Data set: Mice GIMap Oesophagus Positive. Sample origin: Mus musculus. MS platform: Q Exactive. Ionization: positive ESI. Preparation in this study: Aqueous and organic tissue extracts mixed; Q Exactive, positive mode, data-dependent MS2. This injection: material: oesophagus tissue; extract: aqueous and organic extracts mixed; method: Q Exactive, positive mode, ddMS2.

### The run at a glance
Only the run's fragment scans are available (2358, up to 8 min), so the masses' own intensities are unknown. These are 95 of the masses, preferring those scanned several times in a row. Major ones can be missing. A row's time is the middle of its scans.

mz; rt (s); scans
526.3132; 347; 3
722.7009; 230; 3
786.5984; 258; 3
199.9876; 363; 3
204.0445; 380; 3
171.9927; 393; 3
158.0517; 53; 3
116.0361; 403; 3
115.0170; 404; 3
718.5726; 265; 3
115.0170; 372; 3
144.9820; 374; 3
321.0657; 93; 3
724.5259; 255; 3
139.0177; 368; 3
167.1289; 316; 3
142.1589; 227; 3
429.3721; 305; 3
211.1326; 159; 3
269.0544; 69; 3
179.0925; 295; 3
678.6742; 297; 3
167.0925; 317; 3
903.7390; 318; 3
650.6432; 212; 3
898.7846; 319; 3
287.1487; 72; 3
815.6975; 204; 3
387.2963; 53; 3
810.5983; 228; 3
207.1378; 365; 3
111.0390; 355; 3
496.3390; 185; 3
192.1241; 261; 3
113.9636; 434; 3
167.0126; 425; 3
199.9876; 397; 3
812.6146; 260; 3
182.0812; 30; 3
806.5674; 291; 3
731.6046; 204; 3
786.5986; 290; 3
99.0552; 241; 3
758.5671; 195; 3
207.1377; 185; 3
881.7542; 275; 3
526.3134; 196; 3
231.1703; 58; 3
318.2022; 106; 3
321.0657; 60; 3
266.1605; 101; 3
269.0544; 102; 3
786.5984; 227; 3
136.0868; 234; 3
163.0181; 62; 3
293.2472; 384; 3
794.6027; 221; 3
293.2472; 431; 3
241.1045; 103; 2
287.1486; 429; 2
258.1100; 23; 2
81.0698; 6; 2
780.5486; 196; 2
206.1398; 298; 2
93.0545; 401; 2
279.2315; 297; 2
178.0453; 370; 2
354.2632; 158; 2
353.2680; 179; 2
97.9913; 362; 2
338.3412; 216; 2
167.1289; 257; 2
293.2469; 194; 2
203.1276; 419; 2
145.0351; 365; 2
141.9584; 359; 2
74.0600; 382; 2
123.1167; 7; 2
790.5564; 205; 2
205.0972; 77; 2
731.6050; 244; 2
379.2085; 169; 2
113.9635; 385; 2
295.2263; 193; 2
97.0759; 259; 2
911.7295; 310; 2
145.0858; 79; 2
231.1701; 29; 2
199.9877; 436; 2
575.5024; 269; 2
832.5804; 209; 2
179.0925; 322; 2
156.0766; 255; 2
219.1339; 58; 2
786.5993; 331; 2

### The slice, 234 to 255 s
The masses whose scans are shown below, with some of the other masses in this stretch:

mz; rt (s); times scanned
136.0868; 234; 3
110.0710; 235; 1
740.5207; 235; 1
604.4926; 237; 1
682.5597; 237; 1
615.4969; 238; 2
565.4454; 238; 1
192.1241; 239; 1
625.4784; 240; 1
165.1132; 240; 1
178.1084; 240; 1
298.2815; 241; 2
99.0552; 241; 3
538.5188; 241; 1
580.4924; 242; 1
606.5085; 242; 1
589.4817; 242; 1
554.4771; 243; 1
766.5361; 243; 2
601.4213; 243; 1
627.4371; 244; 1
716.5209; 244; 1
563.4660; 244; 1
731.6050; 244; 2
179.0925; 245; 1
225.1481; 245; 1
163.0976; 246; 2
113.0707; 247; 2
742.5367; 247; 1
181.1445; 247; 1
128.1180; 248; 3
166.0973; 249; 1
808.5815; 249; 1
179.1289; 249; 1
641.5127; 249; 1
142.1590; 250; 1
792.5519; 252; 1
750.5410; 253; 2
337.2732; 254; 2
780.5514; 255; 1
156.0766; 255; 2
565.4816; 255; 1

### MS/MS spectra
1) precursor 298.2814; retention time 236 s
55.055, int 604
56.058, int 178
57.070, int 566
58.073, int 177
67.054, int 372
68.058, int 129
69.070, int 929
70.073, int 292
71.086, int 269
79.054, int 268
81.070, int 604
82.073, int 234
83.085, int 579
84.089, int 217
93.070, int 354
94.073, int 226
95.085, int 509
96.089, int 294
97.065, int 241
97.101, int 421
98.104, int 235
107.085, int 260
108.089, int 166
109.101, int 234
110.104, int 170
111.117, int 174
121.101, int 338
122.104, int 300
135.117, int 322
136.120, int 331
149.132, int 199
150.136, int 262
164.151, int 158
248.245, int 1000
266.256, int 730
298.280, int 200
Ion formula C19H37O2+; adduct and structure open. What was isolated is the M+1 isotope of that ion. Estimated probability 0.95.

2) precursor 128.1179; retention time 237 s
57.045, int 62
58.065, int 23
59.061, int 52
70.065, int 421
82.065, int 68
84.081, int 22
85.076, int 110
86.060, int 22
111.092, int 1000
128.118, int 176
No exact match. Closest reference: 1-Methylhistamine, Cn1cnc(CCN)c1 ([M+H]+ 126.1026), shifted by +2.0157 (+H2). So [M+H]+ of C6H13N3. The scaffold is a hypothesis.
Peaks: 58.065 C3H8N+ (loss of C3H6N2) | 70.065 C4H8N+ (loss of C2H6N2) | 82.065 C5H8N+ (loss of CH6N2) | 84.081 C5H10N+ (loss of CH4N2) | 111.092 C6H11N2+ (loss of NH3) | 128.118 C6H14N3+ precursor

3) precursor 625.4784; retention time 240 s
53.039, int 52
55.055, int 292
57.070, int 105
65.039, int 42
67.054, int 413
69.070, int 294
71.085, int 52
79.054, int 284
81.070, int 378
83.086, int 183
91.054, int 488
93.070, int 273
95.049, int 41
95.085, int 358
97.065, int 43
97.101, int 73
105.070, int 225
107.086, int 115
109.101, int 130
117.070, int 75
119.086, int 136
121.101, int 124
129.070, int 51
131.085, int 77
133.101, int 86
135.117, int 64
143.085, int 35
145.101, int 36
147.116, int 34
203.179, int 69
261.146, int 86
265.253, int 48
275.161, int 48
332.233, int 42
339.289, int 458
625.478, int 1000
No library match. Candidate ion formulas, none certain: C35H65N2O7+, score 0.38; C33H70O8P+, score 0.14. Small ions: 147.116 C11H15+, 145.101 C11H13+, 143.085 C11H11+, 135.117 C10H15+, 133.101 C10H13+, 131.085 C10H11+, 129.070 C10H9+, 119.086 C9H11+, 117.070 C9H9+, 109.101 C8H13+, 107.086 C8H11+, 105.070 C8H9+, 97.101 C7H13+, 97.065 C6H9O+, 95.085 C7H11+, 95.049 C6H7O+, 93.070 C7H9+, 91.054 C7H7+, 83.086 C6H11+, 81.070 C6H9+, 79.054 C6H7+, 71.085 C5H11+, 69.070 C5H9+, 67.054 C5H7+, 65.039 C5H5+, 57.070 C4H9+, 55.055 C4H7+, 53.039 C4H5+. Possible markers: 91.054 (benzyl or tropylium).

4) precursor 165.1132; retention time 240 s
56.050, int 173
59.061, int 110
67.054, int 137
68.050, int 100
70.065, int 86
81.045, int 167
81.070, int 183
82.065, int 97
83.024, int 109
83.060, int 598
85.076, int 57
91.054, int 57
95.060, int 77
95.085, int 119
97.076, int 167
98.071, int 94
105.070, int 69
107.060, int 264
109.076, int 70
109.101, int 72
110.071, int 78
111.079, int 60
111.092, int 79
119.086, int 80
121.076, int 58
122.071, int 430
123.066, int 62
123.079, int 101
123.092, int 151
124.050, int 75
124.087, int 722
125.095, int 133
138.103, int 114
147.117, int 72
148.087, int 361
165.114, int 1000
Ion formula C8H13N4+; adduct and structure open. Estimated probability 1.00.
Peaks: 56.050 C3H6N+ | 59.061 C2H7N2+ | 67.054 C5H7+ (loss of C3H6N4) | 68.050 C4H6N+ (loss of C4H7N3) | 70.065 C4H8N+ (loss of C4H5N3) | 81.045 C4H5N2+ (loss of C4H8N2) | 81.070 C6H9+ (loss of C2H4N4) | 82.065 C5H8N+ (loss of C3H5N3) | 83.060 C4H7N2+ (loss of C4H6N2) | 85.076 C4H9N2+ (loss of C4H4N2) | 95.060 C5H7N2+ (loss of C3H6N2) | 97.076 C5H9N2+ (loss of C3H4N2) | 98.071 C4H8N3+ (loss of C4H5N) | 107.060 C6H7N2+ (loss of C2H6N2) | 109.076 C6H9N2+ (loss of C2H4N2) | 110.071 C5H8N3+ (loss of C3H5N) | 111.092 C6H11N2+ (loss of C2H2N2) | 121.076 C7H9N2+ (loss of CH4N2) | 122.071 C6H8N3+ (loss of C2H5N) | 123.066 C5H7N4+ (loss of C3H6) | 123.079 C6H9N3+• | 123.092 C7H11N2+ (loss of CH2N2) | 124.087 C6H10N3+ (loss of C2H3N) | 138.103 C7H12N3+ (loss of HCN) | 148.087 C8H10N3+ (loss of NH3) | 165.114 C8H13N4+ precursor

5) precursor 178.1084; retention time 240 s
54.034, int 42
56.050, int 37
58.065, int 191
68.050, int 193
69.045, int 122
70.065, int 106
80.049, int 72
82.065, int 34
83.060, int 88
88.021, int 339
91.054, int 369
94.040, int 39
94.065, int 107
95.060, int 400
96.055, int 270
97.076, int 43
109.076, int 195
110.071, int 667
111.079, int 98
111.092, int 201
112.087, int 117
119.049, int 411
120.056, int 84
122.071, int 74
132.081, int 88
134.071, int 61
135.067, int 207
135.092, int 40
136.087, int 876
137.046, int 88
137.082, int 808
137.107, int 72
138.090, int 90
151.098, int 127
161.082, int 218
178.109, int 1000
Ion formula C8H12N5+; adduct and structure open. Estimated probability 1.00.
Peaks: 54.034 C3H4N+ | 56.050 C3H6N+ | 58.065 C3H8N+ | 68.050 C4H6N+ | 69.045 C3H5N2+ | 70.065 C4H8N+ | 80.049 C5H6N+ (loss of C3H6N4) | 83.060 C4H7N2+ (loss of C4H5N3) | 94.040 C4H4N3+ (loss of C4H8N2) | 94.065 C6H8N+ (loss of C2H4N4) | 95.060 C5H7N2+ (loss of C3H5N3) | 96.055 C4H6N3+ (loss of C4H6N2) | 97.076 C5H9N2+ (loss of C3H3N3) | 109.076 C6H9N2+ (loss of C2H3N3) | 110.071 C5H8N3+ (loss of C3H4N2) | 111.092 C6H11N2+ (loss of C2HN3) | 112.087 C5H10N3+ (loss of C3H2N2) | 120.056 C6H6N3+ (loss of C2H6N2) | 122.071 C6H8N3+ (loss of C2H4N2) | 134.071 C7H8N3+ (loss of CH4N2) | 135.067 C6H7N4+ (loss of C2H5N) | 136.087 C7H10N3+ (loss of CH2N2) | 137.082 C6H9N4+ (loss of C2H3N) | 138.090 C6H10N4+• | 151.098 C7H11N4+ (loss of HCN) | 161.082 C8H9N4+ (loss of NH3) | 178.109 C8H12N5+ precursor

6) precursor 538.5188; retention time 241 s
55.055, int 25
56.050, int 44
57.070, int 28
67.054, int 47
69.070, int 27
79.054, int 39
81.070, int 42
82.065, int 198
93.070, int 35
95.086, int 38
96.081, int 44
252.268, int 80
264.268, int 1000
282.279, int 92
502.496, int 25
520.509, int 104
Lipid: Cer 18:1;O2/16:0 (C34H67NO3, [M+H]+).
Peaks: 56.050 C3H6N+ | 67.054 C5H7+ | 81.070 C6H9+ | 82.065 C5H8N+ | 96.081 C6H10N+ | 252.268 C17H34N+ | 264.268 C18H34N+ | 282.279 C18H36NO+ | 520.509 C34H66NO2+ (loss of H2O)

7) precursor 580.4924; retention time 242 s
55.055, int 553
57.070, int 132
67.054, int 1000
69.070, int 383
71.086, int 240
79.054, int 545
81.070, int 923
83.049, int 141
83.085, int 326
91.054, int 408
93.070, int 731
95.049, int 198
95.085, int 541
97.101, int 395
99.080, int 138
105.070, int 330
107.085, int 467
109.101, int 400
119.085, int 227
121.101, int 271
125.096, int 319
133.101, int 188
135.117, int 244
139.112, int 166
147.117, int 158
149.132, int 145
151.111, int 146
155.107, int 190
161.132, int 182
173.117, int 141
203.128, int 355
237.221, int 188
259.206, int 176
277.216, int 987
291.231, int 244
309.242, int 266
Tentative composition C35H66NO5+.
Peaks: 55.055 C4H7+ | 57.070 C4H9+ | 67.054 C5H7+ | 69.070 C5H9+ | 71.086 C5H11+ | 79.054 C6H7+ | 81.070 C6H9+ | 83.049 C5H7O+ | 83.085 C6H11+ | 91.054 C7H7+ | 93.070 C7H9+ | 95.049 C6H7O+ | 95.085 C7H11+ | 97.101 C7H13+ | 99.080 C6H11O+ | 105.070 C8H9+ | 107.085 C8H11+ | 109.101 C8H13+ | 119.085 C9H11+ | 125.096 C8H13O+ | 133.101 C10H13+ | 135.117 C10H15+ | 139.112 C9H15O+ | 147.117 C11H15+ | 149.132 C11H17+ | 151.111 C10H15O+ | 155.107 C9H15O2+ | 161.132 C12H17+ | 173.117 C9H17O3+ | 203.128 C10H19O4+ | 237.221 C16H29O+ | 259.206 C18H27O+ | 277.216 C18H29O2+ | 291.231 C19H31O2+ | 309.242 C19H33O3+

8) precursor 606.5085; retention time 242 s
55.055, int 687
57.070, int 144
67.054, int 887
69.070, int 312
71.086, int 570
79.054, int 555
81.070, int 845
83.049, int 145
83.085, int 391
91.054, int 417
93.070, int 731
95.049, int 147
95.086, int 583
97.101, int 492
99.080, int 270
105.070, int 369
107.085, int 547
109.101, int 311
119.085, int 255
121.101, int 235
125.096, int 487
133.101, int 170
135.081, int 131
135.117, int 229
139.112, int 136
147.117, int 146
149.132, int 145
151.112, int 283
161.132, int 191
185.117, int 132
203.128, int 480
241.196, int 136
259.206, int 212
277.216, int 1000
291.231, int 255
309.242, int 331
Ion C37H68NO5+, likely [M+NH4]+ of C37H64O5; structure open. Estimated probability 0.70.
Peaks: 55.055 C4H7+ | 57.070 C4H9+ | 67.054 C5H7+ | 69.070 C5H9+ | 71.086 C5H11+ | 79.054 C6H7+ | 81.070 C6H9+ | 83.049 C5H7O+ | 83.085 C6H11+ | 91.054 C7H7+ | 93.070 C7H9+ | 95.049 C6H7O+ | 95.086 C7H11+ | 97.101 C7H13+ | 99.080 C6H11O+ | 105.070 C8H9+ | 107.085 C8H11+ | 109.101 C8H13+ | 119.085 C9H11+ | 125.096 C8H13O+ | 133.101 C10H13+ | 135.081 C9H11O+ | 135.117 C10H15+ | 139.112 C9H15O+ | 147.117 C11H15+ | 149.132 C11H17+ | 151.112 C10H15O+ | 161.132 C12H17+ | 185.117 C10H17O3+ | 203.128 C10H19O4+ | 241.196 C18H25+ | 259.206 C18H27O+ | 277.216 C18H29O2+ | 291.231 C19H31O2+ | 309.242 C19H33O3+

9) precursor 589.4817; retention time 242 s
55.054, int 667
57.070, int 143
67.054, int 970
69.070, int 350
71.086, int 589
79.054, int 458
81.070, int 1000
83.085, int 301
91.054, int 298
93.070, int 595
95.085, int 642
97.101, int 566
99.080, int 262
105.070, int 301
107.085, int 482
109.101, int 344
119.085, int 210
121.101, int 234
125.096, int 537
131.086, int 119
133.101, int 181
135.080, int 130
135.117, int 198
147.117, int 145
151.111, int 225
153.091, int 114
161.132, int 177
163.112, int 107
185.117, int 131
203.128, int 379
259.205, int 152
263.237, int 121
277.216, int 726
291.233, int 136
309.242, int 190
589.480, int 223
Elutes with scan 8, and the two masses fit one molecule, C37H64O5, as [M+NH4]+ there and [M+H]+ here. That would make the ion C37H65O5+.
Peaks: 55.054 C4H7+ | 57.070 C4H9+ | 67.054 C5H7+ | 69.070 C5H9+ | 71.086 C5H11+ | 79.054 C6H7+ | 81.070 C6H9+ | 83.085 C6H11+ | 91.054 C7H7+ | 93.070 C7H9+ | 95.085 C7H11+ | 97.101 C7H13+ | 99.080 C6H11O+ | 105.070 C8H9+ | 107.085 C8H11+ | 109.101 C8H13+ | 119.085 C9H11+ | 125.096 C8H13O+ | 131.086 C10H11+ | 133.101 C10H13+ | 135.080 C9H11O+ | 135.117 C10H15+ | 147.117 C11H15+ | 151.111 C10H15O+ | 153.091 C9H13O2+ | 161.132 C12H17+ | 163.112 C11H15O+ | 185.117 C10H17O3+ | 203.128 C10H19O4+ | 259.205 C18H27O+ | 263.237 C18H31O+ | 277.216 C18H29O2+ | 291.233 C19H31O2+ | 309.242 C19H33O3+ | 589.480 C37H65O5+ precursor

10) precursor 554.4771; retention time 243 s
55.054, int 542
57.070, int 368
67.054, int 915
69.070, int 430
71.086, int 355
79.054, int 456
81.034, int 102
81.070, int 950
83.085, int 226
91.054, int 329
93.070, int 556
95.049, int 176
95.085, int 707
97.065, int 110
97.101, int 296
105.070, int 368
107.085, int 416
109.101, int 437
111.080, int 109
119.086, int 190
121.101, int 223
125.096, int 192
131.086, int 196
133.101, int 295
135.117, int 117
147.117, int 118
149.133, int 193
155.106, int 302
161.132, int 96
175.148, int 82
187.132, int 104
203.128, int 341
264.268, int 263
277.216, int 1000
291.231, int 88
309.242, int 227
Tentative composition C33H64NO5+. Estimated probability 0.52.
Peaks: 55.054 C4H7+ | 57.070 C4H9+ | 67.054 C5H7+ | 69.070 C5H9+ | 71.086 C5H11+ | 79.054 C6H7+ | 81.034 C5H5O+ | 81.070 C6H9+ | 83.085 C6H11+ | 91.054 C7H7+ | 93.070 C7H9+ | 95.049 C6H7O+ | 95.085 C7H11+ | 97.065 C6H9O+ | 97.101 C7H13+ | 105.070 C8H9+ | 107.085 C8H11+ | 109.101 C8H13+ | 111.080 C7H11O+ | 119.086 C9H11+ | 125.096 C8H13O+ | 131.086 C10H11+ | 133.101 C10H13+ | 135.117 C10H15+ | 147.117 C11H15+ | 149.133 C11H17+ | 155.106 C9H15O2+ | 161.132 C12H17+ | 175.148 C13H19+ | 187.132 C10H19O3+ | 203.128 C10H19O4+ | 264.268 C18H34N+ | 277.216 C18H29O2+ | 291.231 C19H31O2+ | 309.242 C19H33O3+

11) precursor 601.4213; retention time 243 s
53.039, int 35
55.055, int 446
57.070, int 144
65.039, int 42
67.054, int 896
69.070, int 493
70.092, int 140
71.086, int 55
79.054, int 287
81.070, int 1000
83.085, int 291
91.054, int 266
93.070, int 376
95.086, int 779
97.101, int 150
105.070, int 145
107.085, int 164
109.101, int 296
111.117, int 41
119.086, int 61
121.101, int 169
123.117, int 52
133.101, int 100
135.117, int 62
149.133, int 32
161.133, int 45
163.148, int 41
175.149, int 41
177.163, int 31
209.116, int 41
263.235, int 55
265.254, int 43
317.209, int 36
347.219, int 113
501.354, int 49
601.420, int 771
Tentative composition C35H62KO5+. Another ion of the same compound would help confirm this. Estimated probability 0.75.
Peaks: 55.055 C4H7+ | 57.070 C4H9+ | 65.039 C5H5+ | 67.054 C5H7+ | 69.070 C5H9+ | 71.086 C5H11+ | 79.054 C6H7+ | 81.070 C6H9+ | 83.085 C6H11+ | 91.054 C7H7+ | 93.070 C7H9+ | 95.086 C7H11+ | 97.101 C7H13+ | 105.070 C8H9+ | 107.085 C8H11+ | 109.101 C8H13+ | 111.117 C8H15+ | 119.086 C9H11+ | 123.117 C9H15+ | 133.101 C10H13+ | 135.117 C10H15+ | 161.133 C12H17+ | 163.148 C12H19+ | 175.149 C13H19+ | 601.420 C35H62KO5+ precursor

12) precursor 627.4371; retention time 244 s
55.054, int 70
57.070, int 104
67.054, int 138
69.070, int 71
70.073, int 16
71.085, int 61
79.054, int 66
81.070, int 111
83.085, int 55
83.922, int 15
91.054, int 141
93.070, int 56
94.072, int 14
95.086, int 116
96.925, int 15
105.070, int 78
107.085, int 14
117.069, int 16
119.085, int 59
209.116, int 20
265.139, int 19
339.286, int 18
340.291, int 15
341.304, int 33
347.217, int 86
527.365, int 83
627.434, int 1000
Appears at about the same time as scan 8, and the two masses fit one molecule, C37H64O5, as [M+NH4]+ there and [M+K]+ here. Without that clue: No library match. Formula: undetermined. Small ions: 119.085 C9H11+, 107.085 C8H11+, 105.070 C8H9+, 95.086 C7H11+, 93.070 C7H9+, 91.054 C7H7+, 83.085 C6H11+, 81.070 C6H9+, 79.054 C6H7+, 71.085 C5H11+, 69.070 C5H9+, 67.054 C5H7+, 57.070 C4H9+, 55.054 C4H7+. Possible markers: 91.054 (benzyl or tropylium).

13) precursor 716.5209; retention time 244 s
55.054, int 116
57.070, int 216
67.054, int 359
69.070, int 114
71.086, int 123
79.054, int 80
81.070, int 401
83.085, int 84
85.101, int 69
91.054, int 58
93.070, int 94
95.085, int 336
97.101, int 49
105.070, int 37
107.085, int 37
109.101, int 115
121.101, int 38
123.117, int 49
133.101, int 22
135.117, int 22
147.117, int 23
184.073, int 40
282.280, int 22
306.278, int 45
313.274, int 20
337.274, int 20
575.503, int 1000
[M+H]+ of PE 34:2, C39H74NO8P (rule-based lipid annotation). Only the total of carbons and double bonds is known.
Peaks: 55.054 C4H7+ | 57.070 C4H9+ | 67.054 C5H7+ | 69.070 C5H9+ | 71.086 C5H11+ | 79.054 C6H7+ | 81.070 C6H9+ | 83.085 C6H11+ | 85.101 C6H13+ | 91.054 C7H7+ | 93.070 C7H9+ | 95.085 C7H11+ | 97.101 C7H13+ | 109.101 C8H13+ | 123.117 C9H15+ | 306.278 C20H36NO+ | 575.503 C37H67O4+

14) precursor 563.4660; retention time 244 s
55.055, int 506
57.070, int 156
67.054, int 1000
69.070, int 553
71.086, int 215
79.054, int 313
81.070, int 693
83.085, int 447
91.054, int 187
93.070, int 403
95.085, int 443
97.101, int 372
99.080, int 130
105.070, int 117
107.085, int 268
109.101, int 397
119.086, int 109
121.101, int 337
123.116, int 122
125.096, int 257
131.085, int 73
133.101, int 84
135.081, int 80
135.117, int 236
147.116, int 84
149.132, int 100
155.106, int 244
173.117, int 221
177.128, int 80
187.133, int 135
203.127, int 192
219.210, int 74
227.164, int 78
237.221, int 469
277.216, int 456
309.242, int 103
Ion formula C35H63O5+; adduct and structure open. Estimated probability 0.91.
Peaks: 55.055 C4H7+ | 57.070 C4H9+ | 67.054 C5H7+ | 69.070 C5H9+ | 71.086 C5H11+ | 79.054 C6H7+ | 81.070 C6H9+ | 83.085 C6H11+ | 91.054 C7H7+ | 93.070 C7H9+ | 95.085 C7H11+ | 97.101 C7H13+ | 99.080 C6H11O+ | 105.070 C8H9+ | 107.085 C8H11+ | 109.101 C8H13+ | 119.086 C9H11+ | 123.116 C9H15+ | 125.096 C8H13O+ | 131.085 C10H11+ | 133.101 C10H13+ | 135.081 C9H11O+ | 135.117 C10H15+ | 147.116 C11H15+ | 149.132 C11H17+ | 155.106 C9H15O2+ | 173.117 C9H17O3+ | 177.128 C12H17O+ | 187.133 C10H19O3+ | 203.127 C10H19O4+ | 219.210 C16H27+ | 227.164 C13H23O3+ | 237.221 C16H29O+ | 277.216 C18H29O2+ | 309.242 C19H33O3+

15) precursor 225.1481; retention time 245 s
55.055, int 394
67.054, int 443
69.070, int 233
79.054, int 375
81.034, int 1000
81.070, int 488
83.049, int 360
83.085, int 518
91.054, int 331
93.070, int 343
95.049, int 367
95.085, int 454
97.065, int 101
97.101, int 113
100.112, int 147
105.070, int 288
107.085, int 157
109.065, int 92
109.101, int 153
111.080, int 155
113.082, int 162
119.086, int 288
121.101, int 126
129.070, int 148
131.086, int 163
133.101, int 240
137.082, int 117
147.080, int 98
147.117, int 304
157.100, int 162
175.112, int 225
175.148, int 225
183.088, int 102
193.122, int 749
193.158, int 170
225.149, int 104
Ion C13H21O3+, likely [M+H]+ of C13H20O3; structure open. Estimated probability 0.85. Likely class: Fatty Acyls.
Candidates for C13H20O3 [M+H]+, with the chance of each: methyl 8-(furan-2-yl)octanoate, COC(=O)CCCCCCCc1ccco1, p=0.19 | Methyl jasmonate, CCC=CCC1C(=O)CCC1CC(=O)OC, p=0.03 | none of these, p=0.78
Peaks: 55.055 C4H7+ | 67.054 C5H7+ | 69.070 C5H9+ | 79.054 C6H7+ | 81.034 C5H5O+ | 81.070 C6H9+ | 83.049 C5H7O+ | 83.085 C6H11+ | 91.054 C7H7+ | 93.070 C7H9+ | 95.049 C6H7O+ | 95.085 C7H11+ | 97.065 C6H9O+ | 97.101 C7H13+ | 105.070 C8H9+ | 107.085 C8H11+ | 109.065 C7H9O+ | 109.101 C8H13+ | 111.080 C7H11O+ | 119.086 C9H11+ | 129.070 C10H9+ | 131.086 C10H11+ | 133.101 C10H13+ (loss of C3H8O3) | 147.080 C10H11O+ | 147.117 C11H15+ (loss of C2H6O3) | 157.100 C12H13+ | 175.112 C12H15O+ | 193.122 C12H17O2+ (loss of CH4O) | 225.149 C13H21O3+ precursor

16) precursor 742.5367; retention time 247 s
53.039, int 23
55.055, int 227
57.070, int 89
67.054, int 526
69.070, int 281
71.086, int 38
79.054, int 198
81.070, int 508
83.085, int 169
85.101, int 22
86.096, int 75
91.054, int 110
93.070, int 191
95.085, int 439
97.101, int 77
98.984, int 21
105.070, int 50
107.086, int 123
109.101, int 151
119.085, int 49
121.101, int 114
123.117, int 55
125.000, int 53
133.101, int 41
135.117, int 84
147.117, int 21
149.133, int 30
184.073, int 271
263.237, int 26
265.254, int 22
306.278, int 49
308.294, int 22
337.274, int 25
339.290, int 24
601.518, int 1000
Ion formula C41H77NO8P+; adduct and structure open. Estimated probability 1.00. Likely class: Glycerophospholipids.
Peaks: 55.055 C4H7+ | 57.070 C4H9+ | 67.054 C5H7+ | 69.070 C5H9+ | 79.054 C6H7+ | 81.070 C6H9+ | 83.085 C6H11+ | 86.096 C5H12N+ | 91.054 C7H7+ | 93.070 C7H9+ | 95.085 C7H11+ | 97.101 C7H13+ | 105.070 C8H9+ | 107.086 C8H11+ | 109.101 C8H13+ | 119.085 C9H11+ | 123.117 C9H15+ | 125.000 C2H6O4P+ | 133.101 C10H13+ | 135.117 C10H15+ | 184.073 C5H15NO4P+ | 306.278 C20H36NO+ | 601.518 C39H69O4+

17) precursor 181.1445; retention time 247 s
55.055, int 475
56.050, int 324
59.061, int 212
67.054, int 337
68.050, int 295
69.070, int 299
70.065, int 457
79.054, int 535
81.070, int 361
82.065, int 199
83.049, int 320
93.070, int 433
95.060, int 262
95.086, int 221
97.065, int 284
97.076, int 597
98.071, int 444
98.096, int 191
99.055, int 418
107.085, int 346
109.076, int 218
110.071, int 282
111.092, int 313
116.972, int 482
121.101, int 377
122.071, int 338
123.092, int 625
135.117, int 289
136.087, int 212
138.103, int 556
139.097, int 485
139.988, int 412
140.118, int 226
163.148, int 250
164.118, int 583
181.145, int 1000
Ion formula C9H17N4+; adduct and structure open. Estimated probability 0.98.
Peaks: 55.055 C4H7+ | 56.050 C3H6N+ | 59.061 C2H7N2+ | 67.054 C5H7+ | 68.050 C4H6N+ | 69.070 C5H9+ | 70.065 C4H8N+ | 79.054 C6H7+ | 81.070 C6H9+ | 82.065 C5H8N+ (loss of C4H9N3) | 93.070 C7H9+ (loss of C2H8N4) | 95.060 C5H7N2+ (loss of C4H10N2) | 95.086 C7H11+ (loss of C2H6N4) | 97.076 C5H9N2+ (loss of C4H8N2) | 98.071 C4H8N3+ (loss of C5H9N) | 98.096 C6H12N+ (loss of C3H5N3) | 109.076 C6H9N2+ (loss of C3H8N2) | 110.071 C5H8N3+ (loss of C4H9N) | 111.092 C6H11N2+ (loss of C3H6N2) | 122.071 C6H8N3+ (loss of C3H9N) | 123.092 C7H11N2+ (loss of C2H6N2) | 136.087 C7H10N3+ (loss of C2H7N) | 138.103 C7H12N3+ (loss of C2H5N) | 139.097 C6H11N4+ (loss of C3H6) | 140.118 C7H14N3+ (loss of C2H3N) | 164.118 C9H14N3+ (loss of NH3) | 181.145 C9H17N4+ precursor

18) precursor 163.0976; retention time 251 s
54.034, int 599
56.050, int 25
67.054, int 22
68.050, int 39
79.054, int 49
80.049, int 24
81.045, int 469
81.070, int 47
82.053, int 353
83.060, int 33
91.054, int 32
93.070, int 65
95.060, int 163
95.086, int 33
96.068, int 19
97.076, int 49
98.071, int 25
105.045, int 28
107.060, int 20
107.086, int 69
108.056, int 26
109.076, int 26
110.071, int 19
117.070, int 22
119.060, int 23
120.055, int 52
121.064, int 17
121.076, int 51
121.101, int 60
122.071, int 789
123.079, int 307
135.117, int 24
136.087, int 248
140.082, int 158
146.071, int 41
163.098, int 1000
Ion formula C8H11N4+; adduct and structure open. Estimated probability 1.00.
Peaks: 54.034 C3H4N+ | 68.050 C4H6N+ (loss of C4H5N3) | 79.054 C6H7+ (loss of C2H4N4) | 81.045 C4H5N2+ (loss of C4H6N2) | 81.070 C6H9+ (loss of C2H2N4) | 83.060 C4H7N2+ (loss of C4H4N2) | 95.060 C5H7N2+ (loss of C3H4N2) | 97.076 C5H9N2+ (loss of C3H2N2) | 120.055 C6H6N3+ (loss of C2H5N) | 121.076 C7H9N2+ (loss of CH2N2) | 122.071 C6H8N3+ (loss of C2H3N) | 123.079 C6H9N3+• | 136.087 C7H10N3+ (loss of HCN) | 146.071 C8H8N3+ (loss of NH3) | 163.098 C8H11N4+ precursor

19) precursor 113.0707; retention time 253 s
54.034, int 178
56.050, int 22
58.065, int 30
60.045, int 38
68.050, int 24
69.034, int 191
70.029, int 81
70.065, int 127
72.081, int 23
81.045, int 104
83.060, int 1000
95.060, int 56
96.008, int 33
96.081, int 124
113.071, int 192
Ion formula C5H9N2O+; adduct and structure open. Estimated probability 1.00.
Peaks: 54.034 C3H4N+ (loss of C2H5NO) | 69.034 C4H5O+ (loss of CH4N2) | 70.029 C3H4NO+ (loss of C2H5N) | 70.065 C4H8N+ (loss of HNCO) | 81.045 C4H5N2+ (loss of CH4O) | 83.060 C4H7N2+ (loss of CH2O) | 95.060 C5H7N2+ (loss of H2O) | 113.071 C5H9N2O+ precursor

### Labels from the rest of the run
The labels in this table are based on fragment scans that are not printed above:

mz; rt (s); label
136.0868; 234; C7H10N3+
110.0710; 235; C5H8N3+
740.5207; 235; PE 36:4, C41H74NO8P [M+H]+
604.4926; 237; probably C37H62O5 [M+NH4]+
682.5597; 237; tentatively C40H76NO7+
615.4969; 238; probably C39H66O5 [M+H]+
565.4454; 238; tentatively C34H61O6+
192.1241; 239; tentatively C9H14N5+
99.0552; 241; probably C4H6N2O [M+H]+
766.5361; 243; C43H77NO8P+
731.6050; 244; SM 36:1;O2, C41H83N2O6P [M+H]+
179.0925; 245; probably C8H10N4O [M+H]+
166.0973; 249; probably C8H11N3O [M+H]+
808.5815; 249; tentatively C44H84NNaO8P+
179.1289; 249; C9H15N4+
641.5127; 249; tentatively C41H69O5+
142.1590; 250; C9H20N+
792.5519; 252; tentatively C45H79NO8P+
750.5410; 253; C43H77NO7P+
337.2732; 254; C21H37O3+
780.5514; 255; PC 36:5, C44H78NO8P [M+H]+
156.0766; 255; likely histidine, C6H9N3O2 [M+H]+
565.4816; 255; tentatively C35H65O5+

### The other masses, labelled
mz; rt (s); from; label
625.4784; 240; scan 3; no label
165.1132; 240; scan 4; C8H13N4+
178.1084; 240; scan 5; C8H12N5+
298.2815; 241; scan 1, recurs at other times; perhaps an isotope peak of C19H37O2+ (perhaps background, or a peak's tail)
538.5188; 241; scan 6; Cer 18:1;O2/16:0, C34H67NO3 [M+H]+
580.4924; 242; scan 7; tentatively C35H66NO5+
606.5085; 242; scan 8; probably C37H64O5 [M+NH4]+
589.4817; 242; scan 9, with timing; probably [M+H]+ of the molecule that gives 606.5085 (C37H64O5)
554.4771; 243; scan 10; tentatively C33H64NO5+
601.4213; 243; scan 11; tentatively C35H62KO5+
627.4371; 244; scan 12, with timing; probably [M+K]+ of the molecule that gives 606.5085 (C37H64O5)
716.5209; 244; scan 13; PE 34:2, C39H74NO8P [M+H]+
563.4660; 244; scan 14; C35H63O5+
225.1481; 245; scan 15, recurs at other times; probably C13H20O3 [M+H]+ (perhaps background, or a peak's tail)
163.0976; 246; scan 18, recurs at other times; C8H11N4+ (perhaps background, or a peak's tail)
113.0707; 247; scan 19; C5H9N2O+
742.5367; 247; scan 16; C41H77NO8P+
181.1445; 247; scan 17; C9H17N4+
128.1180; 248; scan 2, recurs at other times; probably C6H13N3 [M+H]+ (perhaps background, or a peak's tail)

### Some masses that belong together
- At 242 s, 3 masses probably come from one molecule, C37H64O5: 606.5085 [M+NH4]+, 589.4817 [M+H]+ and 627.4371 [M+K]+.